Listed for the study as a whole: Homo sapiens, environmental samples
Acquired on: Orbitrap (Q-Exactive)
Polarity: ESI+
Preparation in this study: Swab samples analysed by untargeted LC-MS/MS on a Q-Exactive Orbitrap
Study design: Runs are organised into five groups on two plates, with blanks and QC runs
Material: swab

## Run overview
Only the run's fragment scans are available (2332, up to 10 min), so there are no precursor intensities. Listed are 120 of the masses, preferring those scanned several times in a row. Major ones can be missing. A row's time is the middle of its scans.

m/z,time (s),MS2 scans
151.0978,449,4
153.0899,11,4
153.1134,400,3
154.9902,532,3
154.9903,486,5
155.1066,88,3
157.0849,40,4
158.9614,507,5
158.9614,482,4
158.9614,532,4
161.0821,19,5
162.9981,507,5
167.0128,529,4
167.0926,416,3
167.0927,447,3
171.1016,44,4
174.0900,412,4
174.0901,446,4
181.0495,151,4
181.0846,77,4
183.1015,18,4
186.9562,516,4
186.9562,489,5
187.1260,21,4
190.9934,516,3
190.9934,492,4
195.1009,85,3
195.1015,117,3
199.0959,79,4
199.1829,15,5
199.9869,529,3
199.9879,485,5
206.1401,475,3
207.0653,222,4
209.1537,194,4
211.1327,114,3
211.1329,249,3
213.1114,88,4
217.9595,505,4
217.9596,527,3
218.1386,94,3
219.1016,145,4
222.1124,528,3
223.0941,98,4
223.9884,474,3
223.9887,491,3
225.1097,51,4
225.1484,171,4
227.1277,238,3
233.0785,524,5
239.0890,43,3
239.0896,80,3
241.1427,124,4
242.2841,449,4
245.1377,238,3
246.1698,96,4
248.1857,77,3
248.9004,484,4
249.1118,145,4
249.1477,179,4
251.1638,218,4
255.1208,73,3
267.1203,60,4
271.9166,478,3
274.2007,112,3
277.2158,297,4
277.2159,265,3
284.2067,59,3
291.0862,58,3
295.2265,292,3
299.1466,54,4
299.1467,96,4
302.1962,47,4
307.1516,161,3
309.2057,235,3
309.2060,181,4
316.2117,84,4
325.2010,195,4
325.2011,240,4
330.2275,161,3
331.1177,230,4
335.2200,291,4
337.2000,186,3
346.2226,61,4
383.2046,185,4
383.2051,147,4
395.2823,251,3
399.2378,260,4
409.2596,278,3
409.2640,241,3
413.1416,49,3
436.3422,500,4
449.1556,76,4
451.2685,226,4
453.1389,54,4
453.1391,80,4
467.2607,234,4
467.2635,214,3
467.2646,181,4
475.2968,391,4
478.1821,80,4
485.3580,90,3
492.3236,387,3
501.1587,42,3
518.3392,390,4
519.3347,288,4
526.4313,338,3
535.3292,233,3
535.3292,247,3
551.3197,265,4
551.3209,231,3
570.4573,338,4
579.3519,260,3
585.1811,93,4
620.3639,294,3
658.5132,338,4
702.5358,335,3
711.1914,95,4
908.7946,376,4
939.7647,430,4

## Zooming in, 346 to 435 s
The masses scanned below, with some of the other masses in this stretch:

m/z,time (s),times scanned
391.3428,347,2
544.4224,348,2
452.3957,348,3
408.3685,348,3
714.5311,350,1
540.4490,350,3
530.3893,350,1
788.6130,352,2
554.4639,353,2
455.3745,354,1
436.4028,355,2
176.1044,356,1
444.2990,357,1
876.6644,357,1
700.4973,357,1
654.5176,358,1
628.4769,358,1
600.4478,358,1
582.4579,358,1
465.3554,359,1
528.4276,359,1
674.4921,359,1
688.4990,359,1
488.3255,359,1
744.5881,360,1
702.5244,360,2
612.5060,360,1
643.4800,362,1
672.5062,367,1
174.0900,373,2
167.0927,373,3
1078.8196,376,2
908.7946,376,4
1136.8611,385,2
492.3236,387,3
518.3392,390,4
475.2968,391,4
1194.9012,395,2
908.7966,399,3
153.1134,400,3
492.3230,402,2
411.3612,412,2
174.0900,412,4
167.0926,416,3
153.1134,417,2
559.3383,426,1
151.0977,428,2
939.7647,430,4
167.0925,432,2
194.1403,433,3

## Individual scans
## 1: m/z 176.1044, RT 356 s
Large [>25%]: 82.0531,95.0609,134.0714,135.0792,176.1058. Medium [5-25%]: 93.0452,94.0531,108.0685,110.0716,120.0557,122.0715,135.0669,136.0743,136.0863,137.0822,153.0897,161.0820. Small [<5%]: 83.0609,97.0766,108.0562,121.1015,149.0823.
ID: Small ions: 137.0822 C6H9N4+, 136.0863 C7H10N3+, 134.0714 C7H8N3+, 122.0715 C6H8N3+, 120.0557 C6H6N3+.

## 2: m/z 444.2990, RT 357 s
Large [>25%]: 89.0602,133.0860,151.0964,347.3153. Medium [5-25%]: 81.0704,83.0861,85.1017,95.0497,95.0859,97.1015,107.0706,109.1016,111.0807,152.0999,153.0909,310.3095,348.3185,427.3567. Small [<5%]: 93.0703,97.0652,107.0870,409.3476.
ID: [M+NH4]+ of C20H42O7S; probably 2-[2-(2-tetradecoxyethoxy)ethoxy]ethyl hydrogen sulfate, CCCCCCCCCCCCCCOCCOCCOCCOS(=O)(=O)O or a near isomer. Estimated probability 0.70. Class: Organic sulfuric acids and derivatives.
Assigned peaks: m/z 347.3153 C20H43O4+ loss of H3NO3S; m/z 151.0964 C6H15O4+; m/z 111.0807 C7H11O+; m/z 109.1016 C8H13+; m/z 107.0706 C4H11O3+; m/z 97.1015 C7H13+; m/z 97.0652 C6H9O+; m/z 95.0859 C7H11+; m/z 95.0497 C6H7O+; m/z 93.0703 C7H9+; m/z 89.0602 C4H9O2+; m/z 85.1017 C6H13+; m/z 83.0861 C6H11+; m/z 81.0704 C6H9+

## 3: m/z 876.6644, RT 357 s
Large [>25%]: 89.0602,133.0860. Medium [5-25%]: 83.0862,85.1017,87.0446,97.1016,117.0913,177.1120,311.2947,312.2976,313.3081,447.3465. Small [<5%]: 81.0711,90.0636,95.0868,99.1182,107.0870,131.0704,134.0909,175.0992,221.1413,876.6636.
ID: Tentatively CCCCCCCCCCCCCCCCOCCOCCOCCOCCOCCOCCOCCOCCOCCOCCOCCOCCOCCOCCO or a related isomer (C44H90O15, [M+NH4]+). Estimated probability 0.52. Class: Organooxygen compounds.
Assigned peaks: m/z 876.6636 C44H94NO15+ (precursor); m/z 447.3465 C28H47O4+; m/z 311.2947 C20H39O2+; m/z 177.1120 C8H17O4+; m/z 131.0704 C6H11O3+; m/z 117.0913 C6H13O2+; m/z 97.1016 C7H13+; m/z 89.0602 C4H9O2+; m/z 87.0446 C4H7O2+; m/z 85.1017 C6H13+; m/z 83.0862 C6H11+
Structure candidates for C44H90O15 [M+NH4]+, most likely first: 43% CCCCCCCCCCCCCCCCOCCOCCOCCOCCOCCOCCOCCOCCOCCOCCOCCOCCOCCOCCO; 57% none of these

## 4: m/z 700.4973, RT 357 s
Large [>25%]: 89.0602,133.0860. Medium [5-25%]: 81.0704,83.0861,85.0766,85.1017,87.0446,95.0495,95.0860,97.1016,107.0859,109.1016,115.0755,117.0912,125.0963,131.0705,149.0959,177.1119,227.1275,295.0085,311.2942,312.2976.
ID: Best ion formula, uncertain: C38H70NO10+. A better scan would help confirm this. Estimated probability 0.58.
Assigned peaks: m/z 311.2942 C20H39O2+; m/z 227.1275 C12H19O4+; m/z 131.0705 C6H11O3+; m/z 117.0912 C6H13O2+; m/z 115.0755 C6H11O2+; m/z 109.1016 C8H13+; m/z 107.0859 C8H11+; m/z 97.1016 C7H13+; m/z 95.0860 C7H11+; m/z 95.0495 C6H7O+; m/z 87.0446 C4H7O2+; m/z 85.1017 C6H13+; m/z 83.0861 C6H11+; m/z 81.0704 C6H9+

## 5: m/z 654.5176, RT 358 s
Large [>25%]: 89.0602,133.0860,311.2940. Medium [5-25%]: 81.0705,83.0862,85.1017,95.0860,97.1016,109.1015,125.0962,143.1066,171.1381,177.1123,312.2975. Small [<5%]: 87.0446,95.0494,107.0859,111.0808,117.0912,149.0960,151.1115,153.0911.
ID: Tentatively CCCCCCCCCCCCCCCCCC(=O)OCCOCCOCCOCCOCCOCCOCCOCCO or a related isomer (C34H68O10, [M+NH4]+). Estimated probability 0.67. Class: Fatty Acyls.
Assigned peaks: m/z 311.2940 C20H39O2+; m/z 171.1381 C10H19O2+; m/z 143.1066 C8H15O2+; m/z 109.1015 C8H13+; m/z 107.0859 C8H11+; m/z 97.1016 C7H13+; m/z 95.0860 C7H11+; m/z 85.1017 C6H13+; m/z 83.0862 C6H11+; m/z 81.0705 C6H9+

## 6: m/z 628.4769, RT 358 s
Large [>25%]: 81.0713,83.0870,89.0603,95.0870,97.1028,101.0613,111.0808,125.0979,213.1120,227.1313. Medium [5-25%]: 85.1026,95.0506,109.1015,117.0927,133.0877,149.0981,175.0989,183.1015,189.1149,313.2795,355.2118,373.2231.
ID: Ion formula C35H66NO8+; adduct and structure open. A better scan would help confirm this.

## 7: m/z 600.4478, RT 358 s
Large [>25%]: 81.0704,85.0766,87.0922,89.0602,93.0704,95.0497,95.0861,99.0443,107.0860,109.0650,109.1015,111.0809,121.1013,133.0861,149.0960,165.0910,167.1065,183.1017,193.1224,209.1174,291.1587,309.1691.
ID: C33H62NO8+; most likely C33H58O8 as [M+NH4]+. No structure assigned. Estimated probability 0.78.
Assigned peaks: m/z 309.1691 C17H25O5+; m/z 291.1587 C17H23O4+; m/z 209.1174 C12H17O3+; m/z 193.1224 C12H17O2+; m/z 183.1017 C10H15O3+; m/z 167.1065 C10H15O2+; m/z 165.0910 C10H13O2+; m/z 111.0809 C7H11O+; m/z 109.1015 C8H13+; m/z 109.0650 C7H9O+; m/z 107.0860 C8H11+; m/z 99.0443 C5H7O2+; m/z 95.0861 C7H11+; m/z 95.0497 C6H7O+; m/z 93.0704 C7H9+; m/z 81.0704 C6H9+

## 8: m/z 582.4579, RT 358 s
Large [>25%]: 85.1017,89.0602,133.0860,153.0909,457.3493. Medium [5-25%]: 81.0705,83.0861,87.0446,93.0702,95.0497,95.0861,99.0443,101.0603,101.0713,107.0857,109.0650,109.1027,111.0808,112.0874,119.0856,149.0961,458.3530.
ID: C30H64NO9+; most likely C30H60O9 as [M+NH4]+. No structure assigned. A better scan would help confirm this. Estimated probability 0.89.
Assigned peaks: m/z 119.0856 C9H11+; m/z 111.0808 C7H11O+; m/z 109.0650 C7H9O+; m/z 107.0857 C8H11+; m/z 101.0603 C5H9O2+; m/z 99.0443 C5H7O2+; m/z 95.0861 C7H11+; m/z 95.0497 C6H7O+; m/z 93.0702 C7H9+; m/z 89.0602 C4H9O2+; m/z 87.0446 C4H7O2+; m/z 85.1017 C6H13+; m/z 83.0861 C6H11+; m/z 81.0705 C6H9+
Structure candidates for C30H60O9 [M+NH4]+, most likely first: 14% CCCCCCCCCCCCCCOCCOCCOCCOCCOCCOCCOCCOC(C)=O (in silico); 86% none of these

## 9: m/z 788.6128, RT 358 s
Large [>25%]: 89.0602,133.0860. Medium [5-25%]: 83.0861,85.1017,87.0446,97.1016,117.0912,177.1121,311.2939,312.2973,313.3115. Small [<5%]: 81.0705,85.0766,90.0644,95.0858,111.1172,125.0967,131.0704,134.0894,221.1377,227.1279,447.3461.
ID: Tentatively CCCCCCCCCCCCCCCCOCCOCCOCCOCCOCCOCCOCCOCCOCCOCCOCCOCCO or a related isomer (C40H82O13, [M+NH4]+). Estimated probability 0.52. Class: Organooxygen compounds.
Assigned peaks: m/z 313.3115 C20H41O2+; m/z 311.2939 C20H39O2+; m/z 177.1121 C8H17O4+; m/z 117.0912 C6H13O2+; m/z 111.1172 C8H15+; m/z 97.1016 C7H13+; m/z 89.0602 C4H9O2+; m/z 87.0446 C4H7O2+; m/z 85.1017 C6H13+; m/z 83.0861 C6H11+; m/z 81.0705 C6H9+
Structure candidates for C40H82O13 [M+NH4]+, most likely first: 38% CCCCCCCCCCCCCCCCOCCOCCOCCOCCOCCOCCOCCOCCOCCOCCOCCOCCO; 5% CCCCCCCCC(CCCCCC)COCCOCCOCCOCCOCCOCCOCCOCCOCCOCCOCCOCCO; 4% CCCCCCCCCCCCC(CC)COCCOCCOCCOCCOCCOCCOCCOCCOCCOCCOCCOCCO; 53% none of these

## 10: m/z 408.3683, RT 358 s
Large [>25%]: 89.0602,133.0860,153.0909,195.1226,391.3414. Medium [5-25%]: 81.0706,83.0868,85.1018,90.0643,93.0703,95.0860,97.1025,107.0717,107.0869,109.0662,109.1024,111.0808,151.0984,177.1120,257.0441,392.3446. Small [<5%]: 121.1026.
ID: Tentatively 2-[2-[2-(2-tetradecoxyethoxy)ethoxy]ethoxy]ethanol, CCCCCCCCCCCCCCOCCOCCOCCOCCO or a related isomer (C22H46O5, [M+NH4]+). Estimated probability 0.67. Class: Organooxygen compounds.
Assigned peaks: m/z 391.3414 C22H47O5+ loss of NH3; m/z 195.1226 C8H19O5+; m/z 111.0808 C7H11O+; m/z 95.0860 C7H11+; m/z 93.0703 C7H9+; m/z 85.1018 C6H13+; m/z 81.0706 C6H9+

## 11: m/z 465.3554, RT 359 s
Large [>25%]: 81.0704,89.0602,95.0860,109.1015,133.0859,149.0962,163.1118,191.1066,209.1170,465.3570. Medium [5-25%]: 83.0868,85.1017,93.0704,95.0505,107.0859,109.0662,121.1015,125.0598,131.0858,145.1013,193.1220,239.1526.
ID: Small ions: 163.1118 C11H15O+, 145.1013 C11H13+, 131.0858 C10H11+, 125.0598 C7H9O2+, 109.1015 C8H13+, 107.0859 C8H11+, 95.0860 C7H11+, 93.0704 C7H9+, 89.0602 C4H9O2+, 85.1017 C6H13+, 81.0704 C6H9+. Commonly read as 89.0602 (polyethylene glycol unit), though other structures fit.

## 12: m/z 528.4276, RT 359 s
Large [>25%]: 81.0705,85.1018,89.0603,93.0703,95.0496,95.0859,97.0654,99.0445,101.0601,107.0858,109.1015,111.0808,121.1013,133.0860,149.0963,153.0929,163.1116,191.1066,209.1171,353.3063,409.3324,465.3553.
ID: C30H58NO6+; most likely C30H54O6 as [M+NH4]+. No structure assigned. A better scan would help confirm this. Estimated probability 0.77.
Assigned peaks: m/z 409.3324 C25H45O4+; m/z 353.3063 C22H41O3+; m/z 209.1171 C12H17O3+; m/z 191.1066 C12H15O2+; m/z 163.1116 C11H15O+; m/z 111.0808 C7H11O+; m/z 109.1015 C8H13+; m/z 107.0858 C8H11+; m/z 101.0601 C5H9O2+; m/z 99.0445 C5H7O2+; m/z 97.0654 C6H9O+; m/z 95.0859 C7H11+; m/z 95.0496 C6H7O+; m/z 93.0703 C7H9+; m/z 85.1018 C6H13+; m/z 81.0705 C6H9+

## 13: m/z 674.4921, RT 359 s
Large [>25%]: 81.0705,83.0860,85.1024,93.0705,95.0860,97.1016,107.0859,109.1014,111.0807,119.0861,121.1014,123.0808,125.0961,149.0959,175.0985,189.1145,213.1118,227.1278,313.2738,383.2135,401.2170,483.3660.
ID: Small ions: 119.0861 C9H11+, 111.0807 C7H11O+, 109.1014 C8H13+, 107.0859 C8H11+, 97.1016 C7H13+, 95.0860 C7H11+, 93.0705 C7H9+, 83.0860 C6H11+, 81.0705 C6H9+. Formula candidates: C33H69N3NaO9+ 0.23.

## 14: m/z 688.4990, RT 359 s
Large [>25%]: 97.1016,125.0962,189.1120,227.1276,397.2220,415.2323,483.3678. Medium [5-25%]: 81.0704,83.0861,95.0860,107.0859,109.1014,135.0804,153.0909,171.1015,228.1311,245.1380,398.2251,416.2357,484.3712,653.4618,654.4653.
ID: Best ion formula, uncertain: C37H70NO10+.
Assigned peaks: m/z 653.4618 C37H65O9+ loss of H2O + NH3; m/z 483.3678 C28H51O6+; m/z 415.2323 C21H35O8+; m/z 245.1380 C12H21O5+; m/z 227.1276 C12H19O4+; m/z 189.1120 C9H17O4+; m/z 171.1015 C9H15O3+; m/z 109.1014 C8H13+; m/z 107.0859 C8H11+; m/z 97.1016 C7H13+; m/z 95.0860 C7H11+; m/z 83.0861 C6H11+; m/z 81.0704 C6H9+

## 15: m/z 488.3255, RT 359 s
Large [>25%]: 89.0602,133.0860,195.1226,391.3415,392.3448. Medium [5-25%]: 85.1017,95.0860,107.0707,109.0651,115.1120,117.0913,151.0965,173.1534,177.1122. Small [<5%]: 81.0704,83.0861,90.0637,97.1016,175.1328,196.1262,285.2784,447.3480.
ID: [M+NH4]+ of C22H46O8S; probably CCCCCCCCCCCCCCOCCOCCOCCOCCOS(=O)(=O)O or a near isomer. Estimated probability 0.72. Class: Organic sulfuric acids and derivatives.
Assigned peaks: m/z 391.3415 C22H47O5+ loss of H3NO3S; m/z 285.2784 C18H37O2+; m/z 195.1226 C8H19O5+; m/z 177.1122 C8H17O4+; m/z 175.1328 C9H19O3+; m/z 173.1534 C10H21O2+; m/z 151.0965 C6H15O4+; m/z 117.0913 C6H13O2+; m/z 115.1120 C7H15O+; m/z 109.0651 C7H9O+; m/z 107.0707 C4H11O3+; m/z 95.0860 C7H11+; m/z 89.0602 C4H9O2+; m/z 85.1017 C6H13+; m/z 81.0704 C6H9+

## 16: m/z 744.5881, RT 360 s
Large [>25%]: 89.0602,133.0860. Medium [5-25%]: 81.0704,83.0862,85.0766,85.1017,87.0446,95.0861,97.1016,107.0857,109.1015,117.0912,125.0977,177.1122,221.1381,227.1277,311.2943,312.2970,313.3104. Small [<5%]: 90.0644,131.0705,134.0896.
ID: Small ions: 117.0912 C6H13O2+, 109.1015 C8H13+, 107.0857 C8H11+, 97.1016 C7H13+, 95.0861 C7H11+, 89.0602 C4H9O2+, 87.0446 C4H7O2+, 85.1017 C6H13+, 85.0766 C4H9N2+, 83.0862 C6H11+, 81.0704 C6H9+. Commonly read as 89.0602 (polyethylene glycol unit), though other structures fit.

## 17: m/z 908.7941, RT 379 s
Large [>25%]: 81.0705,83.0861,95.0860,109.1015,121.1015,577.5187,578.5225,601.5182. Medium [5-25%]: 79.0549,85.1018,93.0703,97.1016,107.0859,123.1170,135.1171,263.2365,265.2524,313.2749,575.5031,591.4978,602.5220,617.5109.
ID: Best ion formula, uncertain: C55H106NO8+.
Assigned peaks: m/z 591.4978 C37H67O5+; m/z 577.5187 C37H69O4+; m/z 575.5031 C37H67O4+; m/z 313.2749 C19H37O3+; m/z 265.2524 C18H33O+; m/z 263.2365 C18H31O+; m/z 135.1171 C10H15+; m/z 123.1170 C9H15+; m/z 109.1015 C8H13+; m/z 107.0859 C8H11+; m/z 97.1016 C7H13+; m/z 95.0860 C7H11+; m/z 93.0703 C7H9+; m/z 85.1018 C6H13+; m/z 83.0861 C6H11+; m/z 81.0705 C6H9+; m/z 79.0549 C6H7+

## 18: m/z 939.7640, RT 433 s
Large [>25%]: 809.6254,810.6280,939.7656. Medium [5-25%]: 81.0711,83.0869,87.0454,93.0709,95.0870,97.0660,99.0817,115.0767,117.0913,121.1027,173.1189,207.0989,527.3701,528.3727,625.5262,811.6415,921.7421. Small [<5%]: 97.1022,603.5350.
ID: C57H104NaO8+; most likely C57H104O8 as [M+Na]+. No structure assigned. A better scan would help confirm this. Estimated probability 0.72.
Assigned peaks: m/z 939.7656 C57H104NaO8+ (precursor); m/z 811.6415 C49H88NaO7+; m/z 809.6254 C49H86NaO7+; m/z 527.3701 C31H52NaO5+; m/z 207.0989 C10H16NaO3+; m/z 117.0913 C6H13O2+; m/z 93.0709 C7H9+

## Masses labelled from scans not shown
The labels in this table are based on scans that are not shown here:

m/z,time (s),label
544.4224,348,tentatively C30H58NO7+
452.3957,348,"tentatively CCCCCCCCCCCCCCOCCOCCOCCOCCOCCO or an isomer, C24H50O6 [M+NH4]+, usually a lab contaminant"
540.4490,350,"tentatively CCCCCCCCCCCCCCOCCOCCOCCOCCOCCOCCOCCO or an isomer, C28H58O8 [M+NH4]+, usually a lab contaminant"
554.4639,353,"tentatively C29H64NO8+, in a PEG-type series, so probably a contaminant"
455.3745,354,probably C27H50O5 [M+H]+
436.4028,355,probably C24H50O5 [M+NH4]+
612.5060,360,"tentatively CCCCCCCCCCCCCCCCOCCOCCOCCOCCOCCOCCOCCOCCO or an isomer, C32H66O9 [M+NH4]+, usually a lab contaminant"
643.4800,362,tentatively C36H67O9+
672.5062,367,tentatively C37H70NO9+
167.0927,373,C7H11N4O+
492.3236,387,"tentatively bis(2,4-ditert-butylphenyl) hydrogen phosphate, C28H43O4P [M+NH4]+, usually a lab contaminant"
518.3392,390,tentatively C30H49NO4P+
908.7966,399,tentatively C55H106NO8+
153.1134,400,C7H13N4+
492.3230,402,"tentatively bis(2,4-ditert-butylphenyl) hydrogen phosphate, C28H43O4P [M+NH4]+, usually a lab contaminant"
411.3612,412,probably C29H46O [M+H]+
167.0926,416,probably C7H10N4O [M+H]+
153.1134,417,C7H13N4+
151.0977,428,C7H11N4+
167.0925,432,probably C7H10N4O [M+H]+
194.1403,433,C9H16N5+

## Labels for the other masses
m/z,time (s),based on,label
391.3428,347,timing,"probably [M+H]+ of the molecule that gives 408.3685 (C22H46O5), usually a lab contaminant"
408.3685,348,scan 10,"tentatively 2-[2-[2-(2-tetradecoxyethoxy)ethoxy]ethoxy]ethanol or an isomer, C22H46O5 [M+NH4]+, usually a lab contaminant"
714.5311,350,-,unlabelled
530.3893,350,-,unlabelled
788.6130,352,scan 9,"tentatively CCCCCCCCCCCCCCCCOCCOCCOCCOCCOCCOCCOCCOCCOCCOCCOCCOCCO or an isomer, C40H82O13 [M+NH4]+, usually a lab contaminant"
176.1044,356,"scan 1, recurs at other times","unlabelled (perhaps background, or a peak's tail)"
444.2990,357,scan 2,"likely 2-[2-(2-tetradecoxyethoxy)ethoxy]ethyl hydrogen sulfate or an isomer, C20H42O7S [M+NH4]+, usually a lab contaminant"
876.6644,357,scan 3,"tentatively CCCCCCCCCCCCCCCCOCCOCCOCCOCCOCCOCCOCCOCCOCCOCCOCCOCCOCCOCCO or an isomer, C44H90O15 [M+NH4]+, usually a lab contaminant"
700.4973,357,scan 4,tentatively C38H70NO10+
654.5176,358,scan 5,"tentatively CCCCCCCCCCCCCCCCCC(=O)OCCOCCOCCOCCOCCOCCOCCOCCO or an isomer, C34H68O10 [M+NH4]+, usually a lab contaminant"
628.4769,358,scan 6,probably C35H66NO8+
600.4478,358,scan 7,probably C33H58O8 [M+NH4]+
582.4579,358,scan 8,probably C30H60O9 [M+NH4]+
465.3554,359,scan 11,unlabelled
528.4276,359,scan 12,probably C30H54O6 [M+NH4]+
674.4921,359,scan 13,unlabelled
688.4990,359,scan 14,tentatively C37H70NO10+
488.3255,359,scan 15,"likely CCCCCCCCCCCCCCOCCOCCOCCOCCOS(=O)(=O)O or an isomer, C22H46O8S [M+NH4]+, usually a lab contaminant"
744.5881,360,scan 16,unlabelled
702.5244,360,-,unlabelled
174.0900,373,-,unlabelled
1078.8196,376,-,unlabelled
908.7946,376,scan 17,tentatively C55H106NO8+
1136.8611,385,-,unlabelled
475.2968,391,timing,"probably [M+H]+ of the molecule that gives 492.3236 (C28H43O4P), usually a lab contaminant"
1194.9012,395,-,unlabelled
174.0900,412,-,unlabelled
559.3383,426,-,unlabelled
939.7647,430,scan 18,probably C57H104O8 [M+Na]+

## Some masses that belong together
- At 348 s, 2 masses probably come from one molecule, tentatively 2-[2-[2-(2-tetradecoxyethoxy)ethoxy]ethoxy]ethanol or an isomer (C22H46O5), usually a lab contaminant: 408.3685 [M+NH4]+ and 391.3428 [M+H]+.
- At 387 s, 2 masses probably come from one molecule, tentatively bis(2,4-ditert-butylphenyl) hydrogen phosphate (C28H43O4P), usually a lab contaminant: 492.3236 [M+NH4]+ and 475.2968 [M+H]+.